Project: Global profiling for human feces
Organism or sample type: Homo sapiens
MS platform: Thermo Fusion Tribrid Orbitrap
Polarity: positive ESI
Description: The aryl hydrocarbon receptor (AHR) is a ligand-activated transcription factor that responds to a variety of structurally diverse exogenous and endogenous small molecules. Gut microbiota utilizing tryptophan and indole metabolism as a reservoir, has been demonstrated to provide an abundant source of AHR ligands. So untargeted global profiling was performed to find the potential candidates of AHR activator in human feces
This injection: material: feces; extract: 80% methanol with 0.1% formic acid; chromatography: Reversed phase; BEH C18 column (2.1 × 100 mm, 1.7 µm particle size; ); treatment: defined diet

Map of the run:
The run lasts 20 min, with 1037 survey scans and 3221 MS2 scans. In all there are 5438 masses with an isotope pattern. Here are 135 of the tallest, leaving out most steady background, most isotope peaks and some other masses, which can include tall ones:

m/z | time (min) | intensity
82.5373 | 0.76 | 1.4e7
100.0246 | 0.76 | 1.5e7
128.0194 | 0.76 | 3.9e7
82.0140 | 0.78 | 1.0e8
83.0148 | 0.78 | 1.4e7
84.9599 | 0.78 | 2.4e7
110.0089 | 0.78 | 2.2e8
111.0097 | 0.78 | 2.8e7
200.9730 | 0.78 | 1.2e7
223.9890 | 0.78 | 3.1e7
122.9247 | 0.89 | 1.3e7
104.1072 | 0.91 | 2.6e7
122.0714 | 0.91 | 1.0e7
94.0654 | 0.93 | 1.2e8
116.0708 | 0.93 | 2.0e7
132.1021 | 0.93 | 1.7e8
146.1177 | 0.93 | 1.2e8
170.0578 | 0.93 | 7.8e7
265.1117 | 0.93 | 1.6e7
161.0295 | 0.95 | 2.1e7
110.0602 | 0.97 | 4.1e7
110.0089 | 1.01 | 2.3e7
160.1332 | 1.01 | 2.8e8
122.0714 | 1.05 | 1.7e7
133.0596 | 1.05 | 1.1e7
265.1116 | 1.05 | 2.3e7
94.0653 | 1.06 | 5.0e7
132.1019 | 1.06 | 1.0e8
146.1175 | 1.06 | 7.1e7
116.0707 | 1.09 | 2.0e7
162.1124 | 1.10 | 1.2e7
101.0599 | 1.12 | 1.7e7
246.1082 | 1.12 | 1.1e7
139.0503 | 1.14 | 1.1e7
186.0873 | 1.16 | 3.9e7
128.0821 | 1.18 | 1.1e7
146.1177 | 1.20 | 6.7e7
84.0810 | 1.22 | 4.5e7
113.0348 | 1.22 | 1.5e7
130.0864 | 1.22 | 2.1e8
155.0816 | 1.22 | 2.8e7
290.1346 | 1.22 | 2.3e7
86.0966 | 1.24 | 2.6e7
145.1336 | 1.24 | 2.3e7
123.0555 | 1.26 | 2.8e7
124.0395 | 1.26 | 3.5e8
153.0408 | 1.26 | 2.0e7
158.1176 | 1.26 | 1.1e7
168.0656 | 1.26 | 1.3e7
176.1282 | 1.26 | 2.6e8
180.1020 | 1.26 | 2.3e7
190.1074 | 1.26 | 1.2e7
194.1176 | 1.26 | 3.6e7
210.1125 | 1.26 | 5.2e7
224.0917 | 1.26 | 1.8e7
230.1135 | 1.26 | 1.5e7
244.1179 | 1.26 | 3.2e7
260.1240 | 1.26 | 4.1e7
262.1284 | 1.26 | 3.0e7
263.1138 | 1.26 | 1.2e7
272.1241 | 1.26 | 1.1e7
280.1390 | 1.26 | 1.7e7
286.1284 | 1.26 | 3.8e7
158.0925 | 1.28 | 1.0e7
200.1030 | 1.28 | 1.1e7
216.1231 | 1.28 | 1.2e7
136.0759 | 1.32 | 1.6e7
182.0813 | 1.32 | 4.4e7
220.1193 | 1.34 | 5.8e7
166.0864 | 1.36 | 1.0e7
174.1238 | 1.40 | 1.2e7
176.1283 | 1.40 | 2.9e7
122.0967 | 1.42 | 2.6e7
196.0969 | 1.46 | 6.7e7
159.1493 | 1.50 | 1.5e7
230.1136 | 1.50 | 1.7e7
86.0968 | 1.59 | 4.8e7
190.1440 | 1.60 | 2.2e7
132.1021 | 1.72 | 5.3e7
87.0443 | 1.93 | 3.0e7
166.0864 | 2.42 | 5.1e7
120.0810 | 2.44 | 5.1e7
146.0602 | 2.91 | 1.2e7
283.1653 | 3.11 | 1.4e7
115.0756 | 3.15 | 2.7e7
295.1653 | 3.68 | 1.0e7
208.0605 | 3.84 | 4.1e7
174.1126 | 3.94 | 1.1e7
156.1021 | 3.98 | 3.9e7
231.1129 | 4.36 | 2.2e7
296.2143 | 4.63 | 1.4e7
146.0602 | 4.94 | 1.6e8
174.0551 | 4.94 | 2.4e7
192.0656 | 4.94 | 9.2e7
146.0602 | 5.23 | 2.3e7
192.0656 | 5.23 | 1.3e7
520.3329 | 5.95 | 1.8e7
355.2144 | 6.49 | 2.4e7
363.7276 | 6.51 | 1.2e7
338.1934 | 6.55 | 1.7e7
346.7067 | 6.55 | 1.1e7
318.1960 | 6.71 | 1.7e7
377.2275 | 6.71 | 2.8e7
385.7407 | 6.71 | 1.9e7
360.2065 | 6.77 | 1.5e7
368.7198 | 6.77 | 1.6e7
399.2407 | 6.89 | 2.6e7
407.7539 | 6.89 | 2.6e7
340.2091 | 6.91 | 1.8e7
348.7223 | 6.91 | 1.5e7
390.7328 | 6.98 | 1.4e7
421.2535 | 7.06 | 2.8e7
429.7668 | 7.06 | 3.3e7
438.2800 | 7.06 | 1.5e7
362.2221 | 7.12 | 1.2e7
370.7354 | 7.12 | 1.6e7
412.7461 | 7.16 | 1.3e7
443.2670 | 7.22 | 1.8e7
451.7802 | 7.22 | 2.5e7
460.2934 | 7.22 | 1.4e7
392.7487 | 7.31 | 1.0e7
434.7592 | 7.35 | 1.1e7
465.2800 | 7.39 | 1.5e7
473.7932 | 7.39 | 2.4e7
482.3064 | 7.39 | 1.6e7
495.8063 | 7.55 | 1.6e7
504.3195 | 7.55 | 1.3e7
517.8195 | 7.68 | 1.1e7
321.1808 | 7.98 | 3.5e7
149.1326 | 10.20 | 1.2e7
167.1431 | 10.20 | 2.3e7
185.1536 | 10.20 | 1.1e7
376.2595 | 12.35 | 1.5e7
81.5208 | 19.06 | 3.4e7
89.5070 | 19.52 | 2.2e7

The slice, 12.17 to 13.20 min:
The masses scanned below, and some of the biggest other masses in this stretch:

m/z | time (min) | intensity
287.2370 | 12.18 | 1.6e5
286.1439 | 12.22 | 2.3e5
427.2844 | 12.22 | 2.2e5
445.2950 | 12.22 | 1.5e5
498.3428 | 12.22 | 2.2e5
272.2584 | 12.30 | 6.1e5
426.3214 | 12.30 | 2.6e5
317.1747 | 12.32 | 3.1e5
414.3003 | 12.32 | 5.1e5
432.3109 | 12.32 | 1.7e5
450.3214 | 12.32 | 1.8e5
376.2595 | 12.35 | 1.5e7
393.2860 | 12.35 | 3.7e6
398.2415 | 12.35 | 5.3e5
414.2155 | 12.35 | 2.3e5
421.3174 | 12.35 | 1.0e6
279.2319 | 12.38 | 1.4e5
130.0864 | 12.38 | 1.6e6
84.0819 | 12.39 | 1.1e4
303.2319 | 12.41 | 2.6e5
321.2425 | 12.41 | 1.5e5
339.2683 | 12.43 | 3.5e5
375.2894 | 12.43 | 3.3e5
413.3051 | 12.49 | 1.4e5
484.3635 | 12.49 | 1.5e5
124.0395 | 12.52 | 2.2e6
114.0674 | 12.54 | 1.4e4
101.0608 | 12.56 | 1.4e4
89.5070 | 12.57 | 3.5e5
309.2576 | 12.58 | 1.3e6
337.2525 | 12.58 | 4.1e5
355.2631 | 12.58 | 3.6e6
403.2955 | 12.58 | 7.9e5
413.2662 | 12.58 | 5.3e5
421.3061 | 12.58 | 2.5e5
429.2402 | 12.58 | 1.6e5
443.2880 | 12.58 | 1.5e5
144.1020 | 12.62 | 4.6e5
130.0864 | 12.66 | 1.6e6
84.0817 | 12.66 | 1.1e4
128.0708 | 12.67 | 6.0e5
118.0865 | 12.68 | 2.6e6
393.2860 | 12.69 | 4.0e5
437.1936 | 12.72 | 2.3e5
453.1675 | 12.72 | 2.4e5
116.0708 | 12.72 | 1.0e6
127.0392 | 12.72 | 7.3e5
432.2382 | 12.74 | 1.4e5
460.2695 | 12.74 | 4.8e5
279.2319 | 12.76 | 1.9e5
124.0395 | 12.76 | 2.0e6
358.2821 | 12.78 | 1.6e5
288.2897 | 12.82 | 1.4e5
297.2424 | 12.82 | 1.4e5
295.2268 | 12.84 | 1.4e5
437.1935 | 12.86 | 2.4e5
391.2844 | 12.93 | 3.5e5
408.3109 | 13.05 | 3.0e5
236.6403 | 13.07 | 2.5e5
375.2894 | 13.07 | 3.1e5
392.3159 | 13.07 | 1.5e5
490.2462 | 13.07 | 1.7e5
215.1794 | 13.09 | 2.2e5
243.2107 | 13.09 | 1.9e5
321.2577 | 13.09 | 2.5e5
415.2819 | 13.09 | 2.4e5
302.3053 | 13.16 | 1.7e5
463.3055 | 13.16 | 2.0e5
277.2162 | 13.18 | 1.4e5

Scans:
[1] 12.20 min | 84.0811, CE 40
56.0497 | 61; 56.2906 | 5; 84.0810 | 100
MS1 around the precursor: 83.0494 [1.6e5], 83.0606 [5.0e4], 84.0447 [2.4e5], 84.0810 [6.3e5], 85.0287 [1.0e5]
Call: The ion is C5H10N+. This scan alone may not settle the call. (p = 0.98).
Fragment ions: 56.0497 C3H6N+ loss of C2H4 | 84.0810 C5H10N+ (precursor)

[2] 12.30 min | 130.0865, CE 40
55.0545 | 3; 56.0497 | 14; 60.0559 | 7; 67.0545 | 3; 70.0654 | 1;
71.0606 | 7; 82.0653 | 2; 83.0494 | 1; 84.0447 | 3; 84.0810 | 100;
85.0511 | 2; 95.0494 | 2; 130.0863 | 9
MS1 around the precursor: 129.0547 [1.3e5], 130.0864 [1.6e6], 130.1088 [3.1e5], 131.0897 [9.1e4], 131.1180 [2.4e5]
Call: Ion C6H12NO2+, likely [M+H]+ of C6H11NO2; structure open. (p = 0.99).
Fragment ions: 56.0497 C3H6N+ loss of C3H6O2 | 84.0810 C5H10N+ loss of CH2O2 | 130.0863 C6H12NO2+ (precursor)
Possible structures for C6H11NO2 [M+H]+ (probability): Pipecolic acid, O=C(O)C1CCCCN1 38% | cycloleucine, NC1(C(=O)O)CCCC1 4% | N-Methyl-L-proline, CN1CCCC1C(=O)O 4% | none of these 54%

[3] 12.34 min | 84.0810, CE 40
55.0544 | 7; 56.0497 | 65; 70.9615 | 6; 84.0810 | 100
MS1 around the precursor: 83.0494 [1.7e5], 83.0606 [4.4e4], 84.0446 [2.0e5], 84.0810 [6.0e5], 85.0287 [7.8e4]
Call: The ion is C5H10N+. (p = 1.00).
Fragment ions: 55.0544 C4H7+ loss of CH3N | 56.0497 C3H6N+ loss of C2H4 | 84.0810 C5H10N+ (precursor)

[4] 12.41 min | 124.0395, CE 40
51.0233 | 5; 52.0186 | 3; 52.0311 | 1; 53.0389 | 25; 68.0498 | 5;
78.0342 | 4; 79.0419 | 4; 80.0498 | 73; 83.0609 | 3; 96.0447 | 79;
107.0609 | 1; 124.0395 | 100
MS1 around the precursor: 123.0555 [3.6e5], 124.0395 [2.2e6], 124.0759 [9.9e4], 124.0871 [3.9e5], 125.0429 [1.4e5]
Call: Level 2: nicotinic acid | C6H5NO2 | [M+H]+ | O=C(O)c1cccnc1 Ambiguous: Isonicotinic acid (O=C(O)c1ccncc1) fits too.
Fragment ions: 52.0186 C3H2N+ loss of C3H4O2 | 53.0389 C4H5+ loss of C2HNO2 | 68.0498 C4H6N+ loss of C2O2 | 78.0342 C5H4N+ loss of CH2O2 | 80.0498 C5H6N+ loss of CO2 | 96.0447 C5H6NO+ loss of CO | 124.0395 C6H6NO2+ (precursor)

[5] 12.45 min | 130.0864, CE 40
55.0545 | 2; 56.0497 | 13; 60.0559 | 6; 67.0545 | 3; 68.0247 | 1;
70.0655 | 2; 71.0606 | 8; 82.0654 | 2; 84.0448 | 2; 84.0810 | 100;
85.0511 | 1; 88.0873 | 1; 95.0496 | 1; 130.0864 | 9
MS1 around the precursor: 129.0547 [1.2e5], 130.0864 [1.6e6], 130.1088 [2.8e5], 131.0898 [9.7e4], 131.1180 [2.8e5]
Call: Ion C6H12NO2+, likely [M+H]+ of C6H11NO2; structure open. (p = 0.99).
Fragment ions: 56.0497 C3H6N+ loss of C3H6O2 | 84.0810 C5H10N+ loss of CH2O2 | 130.0864 C6H12NO2+ (precursor)
Possible structures for C6H11NO2 [M+H]+ (probability): Pipecolic acid, O=C(O)C1CCCCN1 38% | cycloleucine, NC1(C(=O)O)CCCC1 4% | N-Methyl-L-proline, CN1CCCC1C(=O)O 4% | none of these 54%

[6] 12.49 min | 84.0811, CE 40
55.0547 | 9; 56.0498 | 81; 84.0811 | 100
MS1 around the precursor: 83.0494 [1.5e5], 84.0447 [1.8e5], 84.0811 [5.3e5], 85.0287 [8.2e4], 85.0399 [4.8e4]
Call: The ion is C5H10N+. (p = 1.00).
Fragment ions: 55.0547 C4H7+ loss of CH3N | 56.0498 C3H6N+ loss of C2H4 | 84.0811 C5H10N+ (precursor)

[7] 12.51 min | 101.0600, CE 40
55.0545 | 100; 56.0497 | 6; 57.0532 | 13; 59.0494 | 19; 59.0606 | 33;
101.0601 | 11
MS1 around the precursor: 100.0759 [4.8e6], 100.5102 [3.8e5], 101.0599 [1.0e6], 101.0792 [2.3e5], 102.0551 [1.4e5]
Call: Ion C5H9O2+, likely [M+H]+ of C5H8O2; structure open. (p = 0.86).
Fragment ions: 55.0545 C4H7+ loss of CH2O2 | 59.0494 C3H7O+ loss of C2H2O | 101.0601 C5H9O2+ (precursor)
Possible structures for C5H8O2 [M+H]+ (probability): 5-valerolactone, O=C1CCCCO1 16% | 3,3-Dimethylacrylic acid, CC(C)=CC(=O)O 6% | 4-pentenoic acid, C=CCCC(=O)O 5% | Tiglic acid, CC=C(C)C(=O)O 5% | Gamma-Valerolactone, CC1CCC(=O)O1 3% | none of these 65%

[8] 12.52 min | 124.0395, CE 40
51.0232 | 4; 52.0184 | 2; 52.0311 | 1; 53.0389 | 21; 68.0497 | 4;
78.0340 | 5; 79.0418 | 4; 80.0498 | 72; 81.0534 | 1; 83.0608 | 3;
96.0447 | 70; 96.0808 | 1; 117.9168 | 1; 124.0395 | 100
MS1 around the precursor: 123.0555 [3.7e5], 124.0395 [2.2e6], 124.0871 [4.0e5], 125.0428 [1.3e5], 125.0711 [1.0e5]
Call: [M+H]+, C6H5NO2, O=C(O)c1cccnc1, nicotinic acid [level 2] Could also be Isonicotinic acid (O=C(O)c1ccncc1).
Fragment ions: 52.0184 C3H2N+ loss of C3H4O2 | 53.0389 C4H5+ loss of C2HNO2 | 68.0497 C4H6N+ loss of C2O2 | 78.0340 C5H4N+ loss of CH2O2 | 80.0498 C5H6N+ loss of CO2 | 96.0447 C5H6NO+ loss of CO | 124.0395 C6H6NO2+ (precursor)

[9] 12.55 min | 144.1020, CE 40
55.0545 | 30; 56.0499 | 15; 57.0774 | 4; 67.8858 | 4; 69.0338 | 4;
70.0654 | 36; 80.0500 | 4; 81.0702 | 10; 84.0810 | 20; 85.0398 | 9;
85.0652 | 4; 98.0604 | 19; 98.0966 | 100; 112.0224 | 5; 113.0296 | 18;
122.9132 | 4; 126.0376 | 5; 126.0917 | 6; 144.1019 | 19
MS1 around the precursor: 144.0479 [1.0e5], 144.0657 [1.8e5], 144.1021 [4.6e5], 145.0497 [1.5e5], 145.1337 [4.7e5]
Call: The ion is C7H14NO2+. (p = 1.00).
Fragment ions: 55.0545 C4H7+ loss of C3H7NO2 | 56.0499 C3H6N+ loss of C4H8O2 | 70.0654 C4H8N+ loss of C3H6O2 | 80.0500 C5H6N+ | 81.0702 C6H9+ loss of CH5NO2 | 84.0810 C5H10N+ loss of C2H4O2 | 85.0652 C5H9O+ loss of C2H5NO | 98.0604 C5H8NO+ loss of C2H6O | 98.0966 C6H12N+ loss of CH2O2 | 126.0917 C7H12NO+ loss of H2O | 144.1019 C7H14NO2+ (precursor)

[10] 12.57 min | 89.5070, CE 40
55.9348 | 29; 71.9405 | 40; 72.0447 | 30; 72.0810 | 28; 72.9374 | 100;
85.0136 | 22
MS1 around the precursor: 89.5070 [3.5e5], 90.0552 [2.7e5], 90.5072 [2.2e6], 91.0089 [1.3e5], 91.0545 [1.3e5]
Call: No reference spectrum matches. No confident formula.

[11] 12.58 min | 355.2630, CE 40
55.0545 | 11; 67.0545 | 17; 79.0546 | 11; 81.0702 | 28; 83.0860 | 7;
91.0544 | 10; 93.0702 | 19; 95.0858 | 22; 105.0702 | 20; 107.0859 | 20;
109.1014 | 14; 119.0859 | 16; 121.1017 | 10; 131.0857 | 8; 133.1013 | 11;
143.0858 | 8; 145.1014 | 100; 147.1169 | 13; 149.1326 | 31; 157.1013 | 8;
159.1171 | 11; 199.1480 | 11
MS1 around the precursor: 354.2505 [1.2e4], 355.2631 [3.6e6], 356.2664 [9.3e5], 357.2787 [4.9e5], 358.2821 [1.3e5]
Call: The ion is C24H35O2+. (p = 1.00). Class: Steroids and steroid derivatives.
Fragment ions: 55.0545 C4H7+ | 67.0545 C5H7+ | 79.0546 C6H7+ | 81.0702 C6H9+ | 83.0860 C6H11+ | 91.0544 C7H7+ | 93.0702 C7H9+ | 95.0858 C7H11+ | 105.0702 C8H9+ | 107.0859 C8H11+ | 109.1014 C8H13+ | 119.0859 C9H11+ | 121.1017 C9H13+ | 131.0857 C10H11+ | 133.1013 C10H13+ | 143.0858 C11H11+ | 145.1014 C11H13+ | 147.1169 C11H15+ | 149.1326 C11H17+ | 157.1013 C12H13+ | 159.1171 C12H15+ | 199.1480 C15H19+

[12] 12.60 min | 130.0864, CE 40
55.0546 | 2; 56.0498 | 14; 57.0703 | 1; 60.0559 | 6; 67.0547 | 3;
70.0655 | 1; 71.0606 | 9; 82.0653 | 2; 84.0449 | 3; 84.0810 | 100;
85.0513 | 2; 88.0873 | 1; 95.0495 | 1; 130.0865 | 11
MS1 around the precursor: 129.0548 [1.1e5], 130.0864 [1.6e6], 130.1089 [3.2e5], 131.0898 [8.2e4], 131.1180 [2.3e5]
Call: Ion C6H12NO2+, likely [M+H]+ of C6H11NO2; structure open. (p = 0.99).
Fragment ions: 56.0498 C3H6N+ loss of C3H6O2 | 84.0810 C5H10N+ loss of CH2O2 | 130.0865 C6H12NO2+ (precursor)
Possible structures for C6H11NO2 [M+H]+ (probability): Pipecolic acid, O=C(O)C1CCCCN1 38% | cycloleucine, NC1(C(=O)O)CCCC1 4% | N-Methyl-L-proline, CN1CCCC1C(=O)O 4% | none of these 54%

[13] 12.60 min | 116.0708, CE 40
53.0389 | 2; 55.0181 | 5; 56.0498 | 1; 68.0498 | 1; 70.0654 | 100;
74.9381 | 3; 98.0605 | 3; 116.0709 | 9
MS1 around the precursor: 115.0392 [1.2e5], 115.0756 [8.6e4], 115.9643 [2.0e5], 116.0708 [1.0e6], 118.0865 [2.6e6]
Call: Ion C5H10NO2+, likely [M+H]+ of C5H9NO2; structure open. (p = 0.93).
Fragment ions: 55.0181 C3H3O+ loss of C2H7NO | 70.0654 C4H8N+ loss of CH2O2 | 116.0709 C5H10NO2+ (precursor)
Possible structures for C5H9NO2 [M+H]+ (probability): Proline, O=C(O)C1CCCN1 48% | 4-iminopentanoic acid, CC(=N)CCC(=O)O 6% | none of these 46%

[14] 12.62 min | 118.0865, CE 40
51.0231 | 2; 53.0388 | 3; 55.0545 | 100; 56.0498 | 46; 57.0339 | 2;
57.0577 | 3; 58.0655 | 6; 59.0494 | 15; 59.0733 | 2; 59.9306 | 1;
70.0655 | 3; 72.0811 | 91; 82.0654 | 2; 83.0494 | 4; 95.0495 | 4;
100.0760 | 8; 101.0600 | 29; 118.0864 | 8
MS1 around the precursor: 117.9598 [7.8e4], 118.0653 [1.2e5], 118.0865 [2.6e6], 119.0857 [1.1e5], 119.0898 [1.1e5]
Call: The ion is C5H12NO2+. (p = 1.00).
Fragment ions: 55.0545 C4H7+ loss of CH5NO2 | 56.0498 C3H6N+ loss of C2H6O2 | 58.0655 C3H8N+ loss of C2H4O2 | 59.0494 C3H7O+ loss of C2H5NO | 72.0811 C4H10N+ loss of CH2O2 | 83.0494 C5H7O+ loss of H2O + NH3 | 100.0760 C5H10NO+ loss of H2O | 101.0600 C5H9O2+ loss of NH3 | 118.0864 C5H12NO2+ (precursor)

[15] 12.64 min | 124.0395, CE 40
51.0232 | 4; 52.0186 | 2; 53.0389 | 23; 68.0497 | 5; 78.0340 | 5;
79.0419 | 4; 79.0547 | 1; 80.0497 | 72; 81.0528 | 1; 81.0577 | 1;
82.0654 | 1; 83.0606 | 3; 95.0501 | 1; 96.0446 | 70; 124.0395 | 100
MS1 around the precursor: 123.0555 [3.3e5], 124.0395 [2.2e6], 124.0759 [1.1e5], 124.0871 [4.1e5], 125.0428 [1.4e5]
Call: Neutral formula C6H5NO2 ([M+H]+); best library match nicotinic acid, SMILES O=C(O)c1cccnc1. The spectrum does not separate it from Isonicotinic acid (O=C(O)c1ccncc1).
Fragment ions: 52.0186 C3H2N+ loss of C3H4O2 | 53.0389 C4H5+ loss of C2HNO2 | 68.0497 C4H6N+ loss of C2O2 | 78.0340 C5H4N+ loss of CH2O2 | 80.0497 C5H6N+ loss of CO2 | 96.0446 C5H6NO+ loss of CO | 124.0395 C6H6NO2+ (precursor)

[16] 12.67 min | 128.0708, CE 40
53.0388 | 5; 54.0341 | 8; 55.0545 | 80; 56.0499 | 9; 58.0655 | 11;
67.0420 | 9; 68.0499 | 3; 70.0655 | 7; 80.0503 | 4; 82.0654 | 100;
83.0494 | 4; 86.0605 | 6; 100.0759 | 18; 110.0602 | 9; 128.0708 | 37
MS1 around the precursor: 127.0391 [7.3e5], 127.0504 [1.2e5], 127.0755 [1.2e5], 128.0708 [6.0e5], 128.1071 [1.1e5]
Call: The ion is C6H10NO2+. (p = 1.00).
Fragment ions: 53.0388 C4H5+ loss of C2H5NO2 | 54.0341 C3H4N+ loss of C3H6O2 | 55.0545 C4H7+ loss of C2H3NO2 | 56.0499 C3H6N+ loss of C3H4O2 | 58.0655 C3H8N+ loss of C3H2O2 | 70.0655 C4H8N+ loss of C2H2O2 | 80.0503 C5H6N+ loss of CH4O2 | 82.0654 C5H8N+ loss of CH2O2 | 86.0605 C4H8NO+ loss of C2H2O | 100.0759 C5H10NO+ loss of CO | 110.0602 C6H8NO+ loss of H2O | 128.0708 C6H10NO2+ (precursor)

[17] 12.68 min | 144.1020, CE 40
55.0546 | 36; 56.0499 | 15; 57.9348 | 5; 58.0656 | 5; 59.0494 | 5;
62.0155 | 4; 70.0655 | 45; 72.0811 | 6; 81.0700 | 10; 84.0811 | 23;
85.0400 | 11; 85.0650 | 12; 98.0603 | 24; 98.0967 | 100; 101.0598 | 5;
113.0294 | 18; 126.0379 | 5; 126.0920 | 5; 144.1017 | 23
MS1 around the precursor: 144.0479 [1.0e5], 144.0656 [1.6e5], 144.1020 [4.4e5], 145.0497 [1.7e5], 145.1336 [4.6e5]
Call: The ion is C7H14NO2+. (p = 1.00).
Fragment ions: 55.0546 C4H7+ loss of C3H7NO2 | 56.0499 C3H6N+ loss of C4H8O2 | 58.0656 C3H8N+ loss of C4H6O2 | 59.0494 C3H7O+ loss of C4H7NO | 70.0655 C4H8N+ loss of C3H6O2 | 72.0811 C4H10N+ loss of C3H4O2 | 81.0700 C6H9+ loss of CH5NO2 | 84.0811 C5H10N+ loss of C2H4O2 | 85.0650 C5H9O+ loss of C2H5NO | 98.0603 C5H8NO+ loss of C2H6O | 98.0967 C6H12N+ loss of CH2O2 | 101.0598 C5H9O2+ loss of C2H5N | 126.0920 C7H12NO+ loss of H2O | 144.1017 C7H14NO2+ (precursor)

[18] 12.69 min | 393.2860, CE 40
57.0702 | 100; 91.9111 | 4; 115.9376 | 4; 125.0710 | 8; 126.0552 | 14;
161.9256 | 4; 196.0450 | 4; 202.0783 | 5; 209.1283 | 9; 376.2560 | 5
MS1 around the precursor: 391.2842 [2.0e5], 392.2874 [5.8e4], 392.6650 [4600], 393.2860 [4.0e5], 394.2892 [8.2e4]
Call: The ion is C21H37N4O3+. This ion alone may not settle the call. (p = 0.95).
Fragment ions: 57.0702 C4H9+ | 125.0710 C6H9N2O+ | 126.0552 C6H8NO2+ | 209.1283 C11H17N2O2+

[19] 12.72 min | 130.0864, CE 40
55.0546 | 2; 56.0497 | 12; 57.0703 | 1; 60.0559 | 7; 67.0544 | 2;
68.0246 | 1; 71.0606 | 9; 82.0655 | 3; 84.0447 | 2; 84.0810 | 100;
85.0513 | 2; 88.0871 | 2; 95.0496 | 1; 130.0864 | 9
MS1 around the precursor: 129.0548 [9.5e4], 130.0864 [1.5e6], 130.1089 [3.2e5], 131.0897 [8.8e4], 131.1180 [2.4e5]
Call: Ion C6H12NO2+, likely [M+H]+ of C6H11NO2; structure open. (p = 0.99).
Fragment ions: 56.0497 C3H6N+ loss of C3H6O2 | 84.0810 C5H10N+ loss of CH2O2 | 130.0864 C6H12NO2+ (precursor)
Possible structures for C6H11NO2 [M+H]+ (probability): Pipecolic acid, O=C(O)C1CCCCN1 38% | cycloleucine, NC1(C(=O)O)CCCC1 4% | N-Methyl-L-proline, CN1CCCC1C(=O)O 4% | none of these 54%

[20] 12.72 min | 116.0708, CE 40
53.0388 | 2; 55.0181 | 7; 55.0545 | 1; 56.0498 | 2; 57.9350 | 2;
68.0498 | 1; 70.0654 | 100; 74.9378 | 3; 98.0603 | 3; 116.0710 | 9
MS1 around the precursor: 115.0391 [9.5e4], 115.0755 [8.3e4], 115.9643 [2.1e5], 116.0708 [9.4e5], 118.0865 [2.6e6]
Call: Ion C5H10NO2+, likely [M+H]+ of C5H9NO2; structure open. (p = 0.93).
Fragment ions: 55.0181 C3H3O+ loss of C2H7NO | 70.0654 C4H8N+ loss of CH2O2 | 116.0710 C5H10NO2+ (precursor)
Possible structures for C5H9NO2 [M+H]+ (probability): Proline, O=C(O)C1CCCN1 48% | 4-iminopentanoic acid, CC(=N)CCC(=O)O 6% | none of these 46%

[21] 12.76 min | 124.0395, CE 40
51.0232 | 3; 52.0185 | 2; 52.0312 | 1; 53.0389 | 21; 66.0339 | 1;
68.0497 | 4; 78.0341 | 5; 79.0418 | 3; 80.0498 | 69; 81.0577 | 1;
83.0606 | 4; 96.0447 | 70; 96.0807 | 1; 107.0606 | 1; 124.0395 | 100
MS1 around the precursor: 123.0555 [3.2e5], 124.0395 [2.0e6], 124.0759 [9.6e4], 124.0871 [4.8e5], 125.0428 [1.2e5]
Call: Putatively nicotinic acid (C6H5NO2, [M+H]+): O=C(O)c1cccnc1 Ambiguous: Isonicotinic acid (O=C(O)c1ccncc1) fits too.
Fragment ions: 52.0185 C3H2N+ loss of C3H4O2 | 53.0389 C4H5+ loss of C2HNO2 | 68.0497 C4H6N+ loss of C2O2 | 78.0341 C5H4N+ loss of CH2O2 | 80.0498 C5H6N+ loss of CO2 | 96.0447 C5H6NO+ loss of CO | 124.0395 C6H6NO2+ (precursor)

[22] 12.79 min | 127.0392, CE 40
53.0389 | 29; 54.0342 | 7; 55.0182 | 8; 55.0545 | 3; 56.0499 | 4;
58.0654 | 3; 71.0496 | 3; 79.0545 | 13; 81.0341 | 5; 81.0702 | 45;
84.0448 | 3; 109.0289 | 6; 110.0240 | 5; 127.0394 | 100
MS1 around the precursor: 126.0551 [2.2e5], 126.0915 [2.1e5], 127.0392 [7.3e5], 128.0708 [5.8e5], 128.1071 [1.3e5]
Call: The ion is C6H7O3+.

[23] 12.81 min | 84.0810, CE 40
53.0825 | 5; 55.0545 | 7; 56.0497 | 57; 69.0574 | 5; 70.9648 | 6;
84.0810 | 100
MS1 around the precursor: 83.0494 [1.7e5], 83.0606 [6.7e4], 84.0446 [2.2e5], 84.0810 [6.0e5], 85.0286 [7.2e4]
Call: The ion is C5H10N+. (p = 1.00).
Fragment ions: 55.0545 C4H7+ loss of CH3N | 56.0497 C3H6N+ loss of C2H4 | 84.0810 C5H10N+ (precursor)

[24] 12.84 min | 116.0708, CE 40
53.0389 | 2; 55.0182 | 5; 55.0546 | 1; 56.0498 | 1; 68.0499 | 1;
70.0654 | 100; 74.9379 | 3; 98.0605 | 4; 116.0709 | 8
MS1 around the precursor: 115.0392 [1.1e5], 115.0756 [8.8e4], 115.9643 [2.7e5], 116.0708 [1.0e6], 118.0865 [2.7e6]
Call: Ion C5H10NO2+, likely [M+H]+ of C5H9NO2; structure open. (p = 0.93).
Fragment ions: 55.0182 C3H3O+ loss of C2H7NO | 70.0654 C4H8N+ loss of CH2O2 | 116.0709 C5H10NO2+ (precursor)
Possible structures for C5H9NO2 [M+H]+ (probability): Proline, O=C(O)C1CCCN1 48% | 4-iminopentanoic acid, CC(=N)CCC(=O)O 6% | none of these 46%

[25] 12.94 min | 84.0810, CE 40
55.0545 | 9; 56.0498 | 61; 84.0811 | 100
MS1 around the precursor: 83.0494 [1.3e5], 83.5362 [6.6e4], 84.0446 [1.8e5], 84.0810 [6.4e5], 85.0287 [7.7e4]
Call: The ion is C5H10N+. (p = 1.00).
Fragment ions: 55.0545 C4H7+ loss of CH3N | 56.0498 C3H6N+ loss of C2H4 | 84.0811 C5H10N+ (precursor)

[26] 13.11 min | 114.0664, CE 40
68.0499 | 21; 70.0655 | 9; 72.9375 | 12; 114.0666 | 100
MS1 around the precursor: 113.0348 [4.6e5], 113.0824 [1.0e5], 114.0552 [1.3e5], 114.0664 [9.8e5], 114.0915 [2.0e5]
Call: Ion C4H8N3O+, likely [M+H]+ of C4H7N3O; structure open.

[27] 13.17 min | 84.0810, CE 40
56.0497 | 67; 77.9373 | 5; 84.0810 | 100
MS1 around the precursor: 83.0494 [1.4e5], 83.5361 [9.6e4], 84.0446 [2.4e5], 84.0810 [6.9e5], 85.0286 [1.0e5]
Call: The ion is C5H10N+. (p = 1.00).
Fragment ions: 56.0497 C3H6N+ loss of C2H4 | 84.0810 C5H10N+ (precursor)
Possible structures for C5H9N [M+H]+ (probability): Pentanenitrile, CCCCC#N 6% | 2-Methylbutyronitrile, CCC(C)C#N 6% | none of these 88%

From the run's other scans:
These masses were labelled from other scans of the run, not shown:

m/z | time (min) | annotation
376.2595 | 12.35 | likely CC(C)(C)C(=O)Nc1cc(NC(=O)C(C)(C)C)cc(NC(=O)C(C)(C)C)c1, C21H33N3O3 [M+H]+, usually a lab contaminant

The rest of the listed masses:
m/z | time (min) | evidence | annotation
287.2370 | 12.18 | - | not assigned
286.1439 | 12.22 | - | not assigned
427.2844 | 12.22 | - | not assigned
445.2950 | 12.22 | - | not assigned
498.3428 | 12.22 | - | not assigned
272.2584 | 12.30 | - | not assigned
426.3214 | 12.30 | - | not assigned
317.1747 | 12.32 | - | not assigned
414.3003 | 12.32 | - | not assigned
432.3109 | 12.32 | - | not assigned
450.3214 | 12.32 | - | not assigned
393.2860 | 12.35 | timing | probably [M+NH4]+ of the molecule that gives 376.2595 (C21H33N3O3), usually a lab contaminant
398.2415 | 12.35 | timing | probably [M+Na]+ of the molecule that gives 376.2595 (C21H33N3O3), usually a lab contaminant
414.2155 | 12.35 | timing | probably [M+K]+ of the molecule that gives 376.2595 (C21H33N3O3), usually a lab contaminant
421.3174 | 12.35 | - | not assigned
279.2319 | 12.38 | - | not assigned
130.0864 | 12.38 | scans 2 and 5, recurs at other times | probably C6H11NO2 [M+H]+ (perhaps background, or a peak's tail)
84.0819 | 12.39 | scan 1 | probably C5H10N+
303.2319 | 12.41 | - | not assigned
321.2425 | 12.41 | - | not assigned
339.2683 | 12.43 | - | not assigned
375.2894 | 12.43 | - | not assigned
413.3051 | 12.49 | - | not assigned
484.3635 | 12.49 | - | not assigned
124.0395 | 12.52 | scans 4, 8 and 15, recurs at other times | putatively nicotinic acid or an isomer, C6H5NO2 [M+H]+ (perhaps background, or a peak's tail)
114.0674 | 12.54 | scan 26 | probably C4H7N3O [M+H]+
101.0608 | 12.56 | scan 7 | probably C5H8O2 [M+H]+
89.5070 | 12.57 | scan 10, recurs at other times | not assigned (perhaps background, or a peak's tail)
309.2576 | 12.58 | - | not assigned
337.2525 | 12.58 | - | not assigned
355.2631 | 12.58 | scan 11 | C24H35O2+
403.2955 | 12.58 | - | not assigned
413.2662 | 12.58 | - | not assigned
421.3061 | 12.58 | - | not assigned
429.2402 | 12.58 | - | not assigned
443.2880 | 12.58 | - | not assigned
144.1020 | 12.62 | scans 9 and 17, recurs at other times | C7H14NO2+ (perhaps background, or a peak's tail)
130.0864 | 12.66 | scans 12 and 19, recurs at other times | probably C6H11NO2 [M+H]+ (perhaps background, or a peak's tail)
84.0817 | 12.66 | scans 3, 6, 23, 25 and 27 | C5H10N+
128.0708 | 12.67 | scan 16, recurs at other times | C6H10NO2+ (perhaps background, or a peak's tail)
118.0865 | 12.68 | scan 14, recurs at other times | C5H12NO2+ (perhaps background, or a peak's tail)
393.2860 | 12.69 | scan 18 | probably C21H37N4O3+
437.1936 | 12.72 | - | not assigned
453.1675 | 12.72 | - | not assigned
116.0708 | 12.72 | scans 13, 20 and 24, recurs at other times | probably C5H9NO2 [M+H]+ (perhaps background, or a peak's tail)
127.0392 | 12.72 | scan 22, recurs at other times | probably C6H7O3+ (perhaps background, or a peak's tail)
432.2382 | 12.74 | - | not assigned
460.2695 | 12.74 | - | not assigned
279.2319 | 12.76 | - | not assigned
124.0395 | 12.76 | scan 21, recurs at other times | putatively nicotinic acid or an isomer, C6H5NO2 [M+H]+ (perhaps background, or a peak's tail)
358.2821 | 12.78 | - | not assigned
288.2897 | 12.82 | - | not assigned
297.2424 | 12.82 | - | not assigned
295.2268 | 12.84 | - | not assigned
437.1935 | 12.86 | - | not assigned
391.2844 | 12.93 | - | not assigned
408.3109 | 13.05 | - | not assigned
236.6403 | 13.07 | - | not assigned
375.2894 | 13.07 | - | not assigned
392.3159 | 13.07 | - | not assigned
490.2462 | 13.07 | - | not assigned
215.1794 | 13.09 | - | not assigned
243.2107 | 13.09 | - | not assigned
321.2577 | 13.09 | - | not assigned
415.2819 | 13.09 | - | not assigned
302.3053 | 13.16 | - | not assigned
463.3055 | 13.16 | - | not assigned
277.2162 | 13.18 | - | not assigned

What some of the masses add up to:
- At 12.35 min, 4 masses probably come from one molecule, likely CC(C)(C)C(=O)Nc1cc(NC(=O)C(C)(C)C)cc(NC(=O)C(C)(C)C)c1 (C21H33N3O3), usually a lab contaminant: 376.2595 [M+H]+, 398.2415 [M+Na]+, 393.2860 [M+NH4]+ and 414.2155 [M+K]+.